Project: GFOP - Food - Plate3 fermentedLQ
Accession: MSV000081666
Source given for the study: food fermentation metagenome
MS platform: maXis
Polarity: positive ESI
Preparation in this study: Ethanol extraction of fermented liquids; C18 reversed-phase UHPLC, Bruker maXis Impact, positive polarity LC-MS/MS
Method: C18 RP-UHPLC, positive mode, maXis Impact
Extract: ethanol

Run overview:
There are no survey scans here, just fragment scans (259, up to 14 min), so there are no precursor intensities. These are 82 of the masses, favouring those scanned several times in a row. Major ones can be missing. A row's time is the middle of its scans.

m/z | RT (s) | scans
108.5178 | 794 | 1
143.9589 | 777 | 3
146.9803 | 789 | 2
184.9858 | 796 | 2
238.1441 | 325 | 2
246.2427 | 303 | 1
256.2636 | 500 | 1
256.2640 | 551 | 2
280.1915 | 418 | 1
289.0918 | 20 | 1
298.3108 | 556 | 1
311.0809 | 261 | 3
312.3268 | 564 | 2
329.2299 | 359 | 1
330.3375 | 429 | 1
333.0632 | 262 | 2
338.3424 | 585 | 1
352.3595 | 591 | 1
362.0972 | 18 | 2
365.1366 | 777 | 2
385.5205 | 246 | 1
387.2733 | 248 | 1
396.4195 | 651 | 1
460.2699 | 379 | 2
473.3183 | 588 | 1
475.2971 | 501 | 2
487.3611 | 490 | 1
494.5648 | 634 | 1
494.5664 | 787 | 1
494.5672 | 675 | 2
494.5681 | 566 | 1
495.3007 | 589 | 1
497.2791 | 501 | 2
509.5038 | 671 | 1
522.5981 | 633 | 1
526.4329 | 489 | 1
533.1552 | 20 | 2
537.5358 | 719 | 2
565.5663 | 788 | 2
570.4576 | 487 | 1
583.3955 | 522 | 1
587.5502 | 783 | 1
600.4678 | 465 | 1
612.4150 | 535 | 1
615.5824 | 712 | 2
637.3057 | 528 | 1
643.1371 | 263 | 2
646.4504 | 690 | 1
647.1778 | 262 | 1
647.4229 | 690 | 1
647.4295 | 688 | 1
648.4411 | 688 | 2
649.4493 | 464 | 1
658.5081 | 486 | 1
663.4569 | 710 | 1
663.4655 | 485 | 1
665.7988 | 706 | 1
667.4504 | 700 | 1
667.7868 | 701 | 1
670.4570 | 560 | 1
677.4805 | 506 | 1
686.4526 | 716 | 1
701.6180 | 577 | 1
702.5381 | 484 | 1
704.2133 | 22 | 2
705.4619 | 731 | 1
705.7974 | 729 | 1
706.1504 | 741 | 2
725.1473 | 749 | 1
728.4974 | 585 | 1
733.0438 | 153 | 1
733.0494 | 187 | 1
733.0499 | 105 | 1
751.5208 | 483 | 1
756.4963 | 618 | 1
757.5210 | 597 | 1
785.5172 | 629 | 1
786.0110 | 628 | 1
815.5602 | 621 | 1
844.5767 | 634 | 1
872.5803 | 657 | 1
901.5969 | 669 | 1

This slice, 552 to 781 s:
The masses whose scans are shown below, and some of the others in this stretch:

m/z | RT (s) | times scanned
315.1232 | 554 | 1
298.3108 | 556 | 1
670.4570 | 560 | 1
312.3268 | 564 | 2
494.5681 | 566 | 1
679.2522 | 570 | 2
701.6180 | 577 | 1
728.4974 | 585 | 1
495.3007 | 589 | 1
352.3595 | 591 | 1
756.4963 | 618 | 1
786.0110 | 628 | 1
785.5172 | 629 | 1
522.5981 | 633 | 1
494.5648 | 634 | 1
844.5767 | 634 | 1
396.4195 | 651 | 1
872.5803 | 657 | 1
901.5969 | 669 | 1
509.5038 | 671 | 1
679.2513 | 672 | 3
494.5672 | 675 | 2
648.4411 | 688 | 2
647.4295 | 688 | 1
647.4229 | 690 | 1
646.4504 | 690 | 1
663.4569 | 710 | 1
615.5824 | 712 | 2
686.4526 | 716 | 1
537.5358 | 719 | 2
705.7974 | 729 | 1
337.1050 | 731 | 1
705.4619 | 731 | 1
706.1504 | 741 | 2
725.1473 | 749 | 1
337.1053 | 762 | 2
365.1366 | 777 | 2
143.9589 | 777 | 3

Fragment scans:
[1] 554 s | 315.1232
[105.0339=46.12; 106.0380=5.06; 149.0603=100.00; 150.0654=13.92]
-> [M+H]+ of C18H18O5, probably Diethylene glycol dibenzoate, O=C(OCCOCCOC(=O)c1ccccc1)c1ccccc1.
Peak assignments: 105.0339: C7H5O+ benzoyl; 149.0603: C9H9O2+
Ranked candidates for C18H18O5 [M+H]+: Diethylene glycol dibenzoate, O=C(OCCOCCOC(=O)c1ccccc1)c1ccccc1: 84%; not listed: 16%

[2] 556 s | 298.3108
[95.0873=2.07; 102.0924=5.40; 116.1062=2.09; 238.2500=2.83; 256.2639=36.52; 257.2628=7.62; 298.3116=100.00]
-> Ion C19H40NO+, likely [M+H]+ of C19H39NO; structure open.
Peak assignments: 102.0924: C5H12NO+; 116.1062: C6H14NO+; 256.2639: C16H34NO+ (C3H6 lost); 298.3116: C19H40NO+ precursor

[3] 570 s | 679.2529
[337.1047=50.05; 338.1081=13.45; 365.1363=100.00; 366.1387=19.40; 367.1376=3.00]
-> Tentative formulas, best first: C40H39O10+ 0.15.

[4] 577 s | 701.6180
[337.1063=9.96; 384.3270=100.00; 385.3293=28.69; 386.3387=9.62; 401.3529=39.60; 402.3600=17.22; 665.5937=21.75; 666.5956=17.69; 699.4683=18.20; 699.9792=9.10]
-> Best ion formula, uncertain: C44H81N2O4+.
Peak assignments: 384.3270: C26H42NO+; 401.3529: C26H45N2O+; 402.3600: C23H48NO4+; 665.5937: C44H77N2O2+ (2 H2O lost)
Ranked candidates for C44H80N2O4 [M+H]+: CCCCCCC(O)CCCCCCCCCCC(=O)NCc1cccc(CNC(=O)CCCCCCCCCCC(O)CCCCCC)c1: 28%; CCCCCCC(O)CCCCCCCCCCC(=O)NCc1ccc(CNC(=O)CCCCCCCCCCC(O)CCCCCC)cc1: 17%; CCCCCCCC(O)CCCCCCCCCC(=O)NCc1cccc(CNC(=O)CCCCCCCCCC(O)CCCCCCC)c1: 3%; not listed: 52%

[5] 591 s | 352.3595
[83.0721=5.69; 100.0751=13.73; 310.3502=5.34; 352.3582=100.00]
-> Best ion formula, uncertain: C23H46NO+.
Peak assignments: 100.0751: C5H10NO+; 352.3582: C23H46NO+ precursor

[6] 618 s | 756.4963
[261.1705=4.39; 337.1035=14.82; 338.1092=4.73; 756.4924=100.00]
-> Best ion formula, uncertain: C40H70NO12+. This scan alone may not settle the call.

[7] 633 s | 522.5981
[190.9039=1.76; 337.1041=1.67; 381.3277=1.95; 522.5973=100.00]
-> Composition C36H76N+; not identified further.

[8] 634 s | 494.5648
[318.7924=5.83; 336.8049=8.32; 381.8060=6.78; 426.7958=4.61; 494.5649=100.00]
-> Likely inorganic or metal-containing ion. This scan alone may not settle the call.

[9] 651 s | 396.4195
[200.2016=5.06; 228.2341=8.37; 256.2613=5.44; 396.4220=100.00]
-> Best ion formula, uncertain: C26H54NO+.
Peak assignments: 200.2016: C12H26NO+; 228.2341: C14H30NO+; 396.4220: C26H54NO+ precursor

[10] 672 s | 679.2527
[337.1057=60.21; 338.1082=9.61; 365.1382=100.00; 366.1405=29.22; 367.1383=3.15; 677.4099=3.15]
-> Tentative formulas, best first: C40H39O10+ 0.15.

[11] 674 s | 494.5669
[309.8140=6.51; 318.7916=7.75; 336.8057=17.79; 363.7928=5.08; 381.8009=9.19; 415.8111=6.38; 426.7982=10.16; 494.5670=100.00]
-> Likely inorganic or metal-containing ion.

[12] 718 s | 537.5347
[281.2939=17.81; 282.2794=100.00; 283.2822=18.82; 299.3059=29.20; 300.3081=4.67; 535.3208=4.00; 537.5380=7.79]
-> [M+H]+ of C34H68N2O2; a weak lead is N-[2-(hexadecanoylamino)ethyl]hexadecanamide, CCCCCCCCCCCCCCCC(=O)NCCNC(=O)CCCCCCCCCCCCCCC or something close to it.
Peak assignments: 281.2939: C18H37N2+; 282.2794: C18H36NO+; 299.3059: C18H39N2O+; 537.5380: C34H69N2O2+ precursor

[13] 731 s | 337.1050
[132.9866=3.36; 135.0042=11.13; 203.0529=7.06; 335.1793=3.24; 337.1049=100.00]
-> Best ion formula, uncertain: C18H18NaO5+.

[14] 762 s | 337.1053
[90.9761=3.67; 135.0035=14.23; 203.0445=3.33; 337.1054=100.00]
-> Best ion formula, uncertain: C18H18NaO5+. This scan alone may not settle the call.

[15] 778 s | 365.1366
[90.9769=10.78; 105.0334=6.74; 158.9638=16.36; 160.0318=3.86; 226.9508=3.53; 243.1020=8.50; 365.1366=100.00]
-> Best ion formula, uncertain: C20H22NaO5+. This scan alone may not settle the call.

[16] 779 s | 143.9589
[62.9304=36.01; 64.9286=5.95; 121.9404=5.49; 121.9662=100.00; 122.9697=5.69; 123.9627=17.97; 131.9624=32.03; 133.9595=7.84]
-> Likely inorganic or metal-containing ion.

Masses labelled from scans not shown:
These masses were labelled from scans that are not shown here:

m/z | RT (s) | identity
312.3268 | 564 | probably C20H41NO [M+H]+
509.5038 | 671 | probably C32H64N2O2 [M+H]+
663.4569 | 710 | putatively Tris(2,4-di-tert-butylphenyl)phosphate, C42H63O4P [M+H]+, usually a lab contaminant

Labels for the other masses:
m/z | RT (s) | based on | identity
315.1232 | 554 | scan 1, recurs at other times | likely Diethylene glycol dibenzoate, C18H18O5 [M+H]+, usually a lab contaminant (perhaps background, or a peak's tail)
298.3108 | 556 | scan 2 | probably C19H39NO [M+H]+
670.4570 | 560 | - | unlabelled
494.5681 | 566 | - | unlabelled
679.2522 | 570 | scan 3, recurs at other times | unlabelled (perhaps background, or a peak's tail)
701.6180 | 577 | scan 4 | tentatively C44H81N2O4+
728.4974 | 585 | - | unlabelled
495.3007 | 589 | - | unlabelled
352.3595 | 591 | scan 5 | tentatively C23H46NO+
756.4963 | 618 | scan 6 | tentatively C40H70NO12+
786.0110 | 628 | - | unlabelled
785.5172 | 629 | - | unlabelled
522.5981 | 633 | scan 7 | probably C36H76N+
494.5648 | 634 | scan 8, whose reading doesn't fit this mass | unlabelled
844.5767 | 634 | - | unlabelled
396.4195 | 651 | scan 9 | tentatively C26H54NO+
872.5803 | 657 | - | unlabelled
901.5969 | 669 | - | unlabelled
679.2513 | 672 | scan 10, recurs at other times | unlabelled (perhaps background, or a peak's tail)
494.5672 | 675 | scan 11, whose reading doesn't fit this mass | unlabelled
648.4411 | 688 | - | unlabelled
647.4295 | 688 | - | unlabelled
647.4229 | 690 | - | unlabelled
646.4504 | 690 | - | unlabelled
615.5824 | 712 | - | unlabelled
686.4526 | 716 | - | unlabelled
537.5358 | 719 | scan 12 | tentatively N-[2-(hexadecanoylamino)ethyl]hexadecanamide or an isomer, C34H68N2O2 [M+H]+, usually a lab contaminant
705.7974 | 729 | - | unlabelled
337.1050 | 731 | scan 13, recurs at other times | tentatively C18H18NaO5+ (perhaps background, or a peak's tail)
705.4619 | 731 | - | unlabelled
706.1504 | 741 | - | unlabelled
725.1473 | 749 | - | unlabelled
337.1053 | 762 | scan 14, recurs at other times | tentatively C18H18NaO5+ (perhaps background, or a peak's tail)
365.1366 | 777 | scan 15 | tentatively C20H22NaO5+
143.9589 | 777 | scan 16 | probably an inorganic or metal-containing ion